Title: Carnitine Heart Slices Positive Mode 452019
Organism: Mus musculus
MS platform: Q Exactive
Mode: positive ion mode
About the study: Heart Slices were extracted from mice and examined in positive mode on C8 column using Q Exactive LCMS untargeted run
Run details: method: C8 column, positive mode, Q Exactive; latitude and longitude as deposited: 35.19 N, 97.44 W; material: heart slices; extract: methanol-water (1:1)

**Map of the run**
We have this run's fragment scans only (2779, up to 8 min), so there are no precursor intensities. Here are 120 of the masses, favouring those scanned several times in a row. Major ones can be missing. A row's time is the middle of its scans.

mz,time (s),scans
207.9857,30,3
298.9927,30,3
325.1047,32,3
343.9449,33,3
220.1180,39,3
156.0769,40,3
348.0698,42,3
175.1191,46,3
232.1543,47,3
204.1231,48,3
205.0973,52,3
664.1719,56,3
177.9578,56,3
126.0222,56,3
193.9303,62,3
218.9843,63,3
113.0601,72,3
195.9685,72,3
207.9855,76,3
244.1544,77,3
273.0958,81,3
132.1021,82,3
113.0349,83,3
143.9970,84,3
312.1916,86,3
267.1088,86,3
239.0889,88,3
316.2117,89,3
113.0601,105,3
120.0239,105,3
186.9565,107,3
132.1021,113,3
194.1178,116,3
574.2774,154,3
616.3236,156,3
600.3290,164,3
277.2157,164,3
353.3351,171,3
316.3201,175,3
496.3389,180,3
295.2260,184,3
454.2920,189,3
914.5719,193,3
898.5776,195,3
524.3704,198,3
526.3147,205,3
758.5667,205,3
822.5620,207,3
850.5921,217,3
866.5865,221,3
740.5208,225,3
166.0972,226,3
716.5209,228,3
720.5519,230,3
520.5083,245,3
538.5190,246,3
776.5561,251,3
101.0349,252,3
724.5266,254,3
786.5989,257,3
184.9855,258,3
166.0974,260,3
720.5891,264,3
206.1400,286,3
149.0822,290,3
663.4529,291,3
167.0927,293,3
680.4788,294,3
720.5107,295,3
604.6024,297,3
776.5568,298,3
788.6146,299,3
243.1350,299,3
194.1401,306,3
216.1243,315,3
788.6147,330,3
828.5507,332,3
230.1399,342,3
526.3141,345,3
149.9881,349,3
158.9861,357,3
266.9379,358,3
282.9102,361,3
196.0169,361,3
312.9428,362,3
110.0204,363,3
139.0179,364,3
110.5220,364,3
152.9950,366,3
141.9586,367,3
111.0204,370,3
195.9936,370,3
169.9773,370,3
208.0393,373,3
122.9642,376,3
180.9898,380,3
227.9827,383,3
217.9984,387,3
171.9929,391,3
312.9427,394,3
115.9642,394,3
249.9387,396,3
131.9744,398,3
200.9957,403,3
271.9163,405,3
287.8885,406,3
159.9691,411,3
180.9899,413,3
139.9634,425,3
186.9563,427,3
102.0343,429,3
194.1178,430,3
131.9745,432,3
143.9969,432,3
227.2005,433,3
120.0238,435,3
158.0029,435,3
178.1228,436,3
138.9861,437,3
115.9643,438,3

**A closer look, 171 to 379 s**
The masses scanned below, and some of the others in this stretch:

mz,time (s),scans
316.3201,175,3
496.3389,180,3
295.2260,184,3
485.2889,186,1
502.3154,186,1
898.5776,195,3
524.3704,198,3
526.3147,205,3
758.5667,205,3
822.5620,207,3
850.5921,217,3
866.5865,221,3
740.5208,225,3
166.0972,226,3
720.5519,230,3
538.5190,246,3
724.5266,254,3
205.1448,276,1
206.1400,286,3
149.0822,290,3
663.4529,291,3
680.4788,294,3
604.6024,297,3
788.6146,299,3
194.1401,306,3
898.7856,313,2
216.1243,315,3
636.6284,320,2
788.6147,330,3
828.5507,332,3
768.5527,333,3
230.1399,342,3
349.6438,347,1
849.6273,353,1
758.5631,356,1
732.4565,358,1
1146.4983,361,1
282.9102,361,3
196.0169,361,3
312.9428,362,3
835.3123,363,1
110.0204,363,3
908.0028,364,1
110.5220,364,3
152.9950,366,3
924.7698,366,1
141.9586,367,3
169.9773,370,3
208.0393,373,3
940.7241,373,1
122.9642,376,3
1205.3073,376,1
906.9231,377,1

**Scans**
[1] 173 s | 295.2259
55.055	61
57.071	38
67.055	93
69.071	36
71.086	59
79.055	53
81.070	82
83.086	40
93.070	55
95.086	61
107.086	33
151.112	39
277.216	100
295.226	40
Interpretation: FA 18:3;O, C18H30O3, [M+H]+ (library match). Belongs to fatty acid.
Peak assignments:
  295.226 = precursor
  277.216 = C18H29O2+
  151.112 = C10H15O+
  107.086 = C8H11+
  95.086 = C7H11+
  93.070 = C7H9+
  83.086 = C6H11+
  81.070 = C6H9+
  79.055 = C6H7+
  71.086 = C5H11+
  69.071 = C5H9+
  67.055 = C5H7+
  57.071 = C4H9+
  55.055 = C4H7+

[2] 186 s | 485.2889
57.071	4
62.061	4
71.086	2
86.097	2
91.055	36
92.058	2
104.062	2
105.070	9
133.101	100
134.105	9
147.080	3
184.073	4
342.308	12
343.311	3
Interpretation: C29H40O6, [M+H]+: C(C)Cc1ccc(C2OC(CCC)C3OC(c4ccc(CCC)cc4)OC(C(O)CO)C3O2)cc1 or an isomer (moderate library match). Class: Benzenoids / Benzene and substituted derivatives.
Peak assignments:
  147.080 = C10H11O+
  133.101 = C10H13+
  105.070 = C8H9+
  91.055 = C7H7+

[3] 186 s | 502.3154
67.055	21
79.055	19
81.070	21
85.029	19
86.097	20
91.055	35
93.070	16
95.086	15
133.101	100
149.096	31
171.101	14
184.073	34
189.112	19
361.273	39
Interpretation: Appears at about the same time as scan 2, and together they fit one molecule, C29H40O6, as [M+H]+ there and [M+NH4]+ here. Going by this scan only: Small ions: 133.101 C10H13+, 95.086 C7H11+, 93.070 C7H9+, 91.055 C7H7+, 86.097 C5H12N+, 85.029 C4H5O2+, 81.070 C6H9+, 79.055 C6H7+, 67.055 C5H7+.

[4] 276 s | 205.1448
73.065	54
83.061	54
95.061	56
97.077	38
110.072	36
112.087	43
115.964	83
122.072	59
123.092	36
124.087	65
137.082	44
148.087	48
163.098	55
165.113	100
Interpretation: Mass differences fit C3H6 to 163.098, C5H8 to 137.082. Small ions: 148.087 C8H10N3+, 124.087 C6H10N3+, 123.092 C7H11N2+, 122.072 C6H8N3+, 112.087 C5H10N3+, 110.072 C5H8N3+, 97.077 C5H9N2+, 95.061 C5H7N2+, 83.061 C4H7N2+, 73.065 C4H9O+.

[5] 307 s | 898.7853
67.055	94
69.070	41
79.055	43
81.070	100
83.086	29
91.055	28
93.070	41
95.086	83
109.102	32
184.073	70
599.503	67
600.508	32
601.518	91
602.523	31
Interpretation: Formula only (level 4): ion C57H104NO6+; adduct uncertain.
Peak assignments:
  601.518 = C39H69O4+
  599.503 = C39H67O4+
  109.102 = C8H13+
  95.086 = C7H11+
  93.070 = C7H9+
  91.055 = C7H7+
  83.086 = C6H11+
  81.070 = C6H9+
  79.055 = C6H7+
  69.070 = C5H9+
  67.055 = C5H7+

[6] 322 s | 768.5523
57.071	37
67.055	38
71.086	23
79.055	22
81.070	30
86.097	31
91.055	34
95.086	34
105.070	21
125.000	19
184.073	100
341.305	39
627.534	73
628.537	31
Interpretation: Composition C43H79NO8P+; not identified further. (p = 0.99). Class: Glycerophospholipids.
Peak assignments:
  627.534 = C41H71O4+
  341.305 = C21H41O3+
  184.073 = C5H15NO4P+
  125.000 = C2H6O4P+
  105.070 = C8H9+
  95.086 = C7H11+
  91.055 = C7H7+
  86.097 = C5H12N+
  81.070 = C6H9+
  79.055 = C6H7+
  71.086 = C5H11+
  67.055 = C5H7+
  57.071 = C4H9+

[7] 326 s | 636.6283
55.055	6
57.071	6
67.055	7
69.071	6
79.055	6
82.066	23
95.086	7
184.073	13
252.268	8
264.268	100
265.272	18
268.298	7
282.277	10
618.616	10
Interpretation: Small ions: 95.086 C7H11+, 82.066 C5H8N+, 79.055 C6H7+, 69.071 C5H9+, 67.055 C5H7+, 57.071 C4H9+, 55.055 C4H7+.

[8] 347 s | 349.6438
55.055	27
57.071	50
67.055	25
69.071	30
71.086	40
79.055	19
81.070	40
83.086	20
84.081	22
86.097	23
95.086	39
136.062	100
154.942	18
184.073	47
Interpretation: Small ions: 95.086 C7H11+, 86.097 C5H12N+, 84.081 C5H10N+, 83.086 C6H11+, 81.070 C6H9+, 79.055 C6H7+, 71.086 C5H11+, 69.071 C5H9+, 67.055 C5H7+, 57.071 C4H9+, 55.055 C4H7+.

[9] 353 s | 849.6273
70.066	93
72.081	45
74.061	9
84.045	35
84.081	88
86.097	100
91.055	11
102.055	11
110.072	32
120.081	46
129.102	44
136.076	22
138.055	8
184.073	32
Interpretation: Small ions: 120.081 C8H10N+, 110.072 C5H8N3+, 102.055 C4H8NO2+, 91.055 C7H7+, 86.097 C5H12N+, 84.081 C5H10N+, 84.045 C4H6NO+, 74.061 C3H8NO+, 72.081 C4H10N+, 70.066 C4H8N+.

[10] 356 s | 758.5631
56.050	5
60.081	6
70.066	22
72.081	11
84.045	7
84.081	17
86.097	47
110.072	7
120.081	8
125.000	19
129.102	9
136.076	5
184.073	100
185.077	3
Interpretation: [M+H]+ of PC 34:2, C42H80NO8P. (p = 0.94).
Peak assignments:
  184.073 = C5H15NO4P+
  136.076 = C8H10NO+
  125.000 = C2H6O4P+
  120.081 = C8H10N+
  86.097 = C5H12N+
  84.081 = C5H10N+
  84.045 = C4H6NO+
  72.081 = C4H10N+
  70.066 = C4H8N+
  60.081 = C3H10N+
  56.050 = C3H6N+

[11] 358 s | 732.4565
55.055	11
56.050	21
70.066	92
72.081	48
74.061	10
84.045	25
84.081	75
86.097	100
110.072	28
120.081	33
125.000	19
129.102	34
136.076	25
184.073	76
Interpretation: Formula only (level 4): ion C41H67NO8P+; adduct uncertain.
Peak assignments:
  184.073 = C5H15NO4P+
  136.076 = C8H10NO+
  125.000 = C2H6O4P+
  120.081 = C8H10N+
  86.097 = C5H12N+
  84.081 = C5H10N+
  84.045 = C4H6NO+
  74.061 = C3H8NO+
  72.081 = C4H10N+
  70.066 = C4H8N+
  56.050 = C3H6N+
  55.055 = C4H7+

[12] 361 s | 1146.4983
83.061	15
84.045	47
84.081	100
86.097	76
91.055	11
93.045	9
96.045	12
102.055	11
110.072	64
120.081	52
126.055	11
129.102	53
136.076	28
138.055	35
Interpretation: Small ions: 120.081 C8H10N+, 110.072 C5H8N3+, 102.055 C4H8NO2+, 96.045 C5H6NO+, 93.045 C5H5N2+, 91.055 C7H7+, 86.097 C5H12N+, 84.081 C5H10N+, 84.045 C4H6NO+, 83.061 C4H7N2+.

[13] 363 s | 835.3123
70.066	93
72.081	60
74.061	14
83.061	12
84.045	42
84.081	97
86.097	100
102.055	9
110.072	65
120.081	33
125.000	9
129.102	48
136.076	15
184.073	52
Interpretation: Small ions: 120.081 C8H10N+, 110.072 C5H8N3+, 102.055 C4H8NO2+, 86.097 C5H12N+, 84.081 C5H10N+, 84.045 C4H6NO+, 83.061 C4H7N2+, 74.061 C3H8NO+, 72.081 C4H10N+, 70.066 C4H8N+.

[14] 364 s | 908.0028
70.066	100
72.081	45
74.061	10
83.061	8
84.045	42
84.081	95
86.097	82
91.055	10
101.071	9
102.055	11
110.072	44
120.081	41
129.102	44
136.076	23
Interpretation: Small ions: 120.081 C8H10N+, 110.072 C5H8N3+, 102.055 C4H8NO2+, 101.071 C4H9N2O+, 91.055 C7H7+, 86.097 C5H12N+, 84.081 C5H10N+, 84.045 C4H6NO+, 83.061 C4H7N2+, 74.061 C3H8NO+, 72.081 C4H10N+, 70.066 C4H8N+.

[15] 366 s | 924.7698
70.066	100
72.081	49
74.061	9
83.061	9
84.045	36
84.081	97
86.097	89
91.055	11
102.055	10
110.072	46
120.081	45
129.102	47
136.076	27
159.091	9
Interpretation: Small ions: 159.091 C10H11N2+, 120.081 C8H10N+, 110.072 C5H8N3+, 102.055 C4H8NO2+, 91.055 C7H7+, 86.097 C5H12N+, 84.081 C5H10N+, 84.045 C4H6NO+, 83.061 C4H7N2+, 74.061 C3H8NO+, 72.081 C4H10N+, 70.066 C4H8N+.

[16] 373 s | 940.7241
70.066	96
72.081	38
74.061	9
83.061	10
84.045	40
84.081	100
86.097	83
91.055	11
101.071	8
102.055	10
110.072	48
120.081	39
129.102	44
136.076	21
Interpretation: Small ions: 120.081 C8H10N+, 110.072 C5H8N3+, 102.055 C4H8NO2+, 101.071 C4H9N2O+, 91.055 C7H7+, 86.097 C5H12N+, 84.081 C5H10N+, 84.045 C4H6NO+, 83.061 C4H7N2+, 74.061 C3H8NO+, 72.081 C4H10N+, 70.066 C4H8N+.

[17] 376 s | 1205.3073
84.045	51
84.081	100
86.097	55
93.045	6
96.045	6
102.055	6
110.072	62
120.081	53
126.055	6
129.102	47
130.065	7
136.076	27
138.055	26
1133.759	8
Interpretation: Small ions: 130.065 C9H8N+, 120.081 C8H10N+, 110.072 C5H8N3+, 102.055 C4H8NO2+, 96.045 C5H6NO+, 93.045 C5H5N2+, 86.097 C5H12N+, 84.081 C5H10N+, 84.045 C4H6NO+.

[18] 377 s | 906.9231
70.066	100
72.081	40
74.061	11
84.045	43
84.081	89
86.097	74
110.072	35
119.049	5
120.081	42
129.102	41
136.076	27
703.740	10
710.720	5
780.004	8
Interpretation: Small ions: 120.081 C8H10N+, 110.072 C5H8N3+, 86.097 C5H12N+, 84.081 C5H10N+, 84.045 C4H6NO+, 74.061 C3H8NO+, 72.081 C4H10N+, 70.066 C4H8N+.

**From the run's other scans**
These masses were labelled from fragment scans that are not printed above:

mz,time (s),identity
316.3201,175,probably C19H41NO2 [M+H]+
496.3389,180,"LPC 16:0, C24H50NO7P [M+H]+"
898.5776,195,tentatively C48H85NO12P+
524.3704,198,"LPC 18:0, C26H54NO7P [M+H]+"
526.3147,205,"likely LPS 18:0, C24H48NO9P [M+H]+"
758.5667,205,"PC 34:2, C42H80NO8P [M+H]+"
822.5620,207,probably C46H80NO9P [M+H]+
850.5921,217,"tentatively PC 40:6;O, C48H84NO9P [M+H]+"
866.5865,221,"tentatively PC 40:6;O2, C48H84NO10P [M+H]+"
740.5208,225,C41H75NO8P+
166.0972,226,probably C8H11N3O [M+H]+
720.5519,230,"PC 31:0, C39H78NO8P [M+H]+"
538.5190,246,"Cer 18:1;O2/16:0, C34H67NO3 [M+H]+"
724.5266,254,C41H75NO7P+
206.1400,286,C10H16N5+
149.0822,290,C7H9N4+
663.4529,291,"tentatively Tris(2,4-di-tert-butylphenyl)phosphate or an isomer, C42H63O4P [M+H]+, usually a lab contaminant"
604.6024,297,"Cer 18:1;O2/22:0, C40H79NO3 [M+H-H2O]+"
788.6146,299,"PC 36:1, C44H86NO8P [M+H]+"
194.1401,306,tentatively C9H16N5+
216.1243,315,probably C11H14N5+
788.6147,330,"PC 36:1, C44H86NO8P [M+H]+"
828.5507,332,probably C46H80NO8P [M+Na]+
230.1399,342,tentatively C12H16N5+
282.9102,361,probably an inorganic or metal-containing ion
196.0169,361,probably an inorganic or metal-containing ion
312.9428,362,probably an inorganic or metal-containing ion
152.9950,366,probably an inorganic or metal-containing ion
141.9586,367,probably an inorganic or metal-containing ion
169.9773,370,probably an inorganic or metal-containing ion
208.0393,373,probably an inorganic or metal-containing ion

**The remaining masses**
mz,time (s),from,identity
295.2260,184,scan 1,"putatively FA 18:3;O, C18H30O3 [M+H]+"
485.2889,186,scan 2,"tentatively CCCc1ccc(C2OC(C(O)CO)C3OC(c4ccc(CCC)cc4)OC(CCC)C3O2)cc1 or an isomer, C29H40O6 [M+H]+"
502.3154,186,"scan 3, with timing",probably [M+NH4]+ of the molecule that gives 485.2889 (C29H40O6)
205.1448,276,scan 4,unknown
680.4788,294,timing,"probably [M+NH4]+ of the molecule that gives 663.4529 (tentatively Tris(2,4-di-tert-butylphenyl)phosphate or an isomer), usually a lab contaminant"
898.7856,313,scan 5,C57H104NO6+
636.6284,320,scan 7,unknown
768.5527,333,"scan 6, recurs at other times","C43H79NO8P+ (perhaps background, or a peak's tail)"
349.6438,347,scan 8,unknown
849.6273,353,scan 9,unknown
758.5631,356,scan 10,"PC 34:2, C42H80NO8P [M+H]+"
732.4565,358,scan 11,C41H67NO8P+
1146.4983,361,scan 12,unknown
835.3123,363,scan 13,unknown
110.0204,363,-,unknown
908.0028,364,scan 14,unknown
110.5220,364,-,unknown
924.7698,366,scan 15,unknown
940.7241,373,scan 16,unknown
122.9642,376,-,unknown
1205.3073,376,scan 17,unknown
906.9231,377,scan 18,unknown

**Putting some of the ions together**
- At 186 s, 2 masses probably come from one molecule, tentatively CCCc1ccc(C2OC(C(O)CO)C3OC(c4ccc(CCC)cc4)OC(CCC)C3O2)cc1 or an isomer (C29H40O6): 485.2889 [M+H]+ and 502.3154 [M+NH4]+.
- At 291 s, 2 masses probably come from one molecule, tentatively Tris(2,4-di-tert-butylphenyl)phosphate or an isomer (C42H63O4P), usually a lab contaminant: 663.4529 [M+H]+ and 680.4788 [M+NH4]+.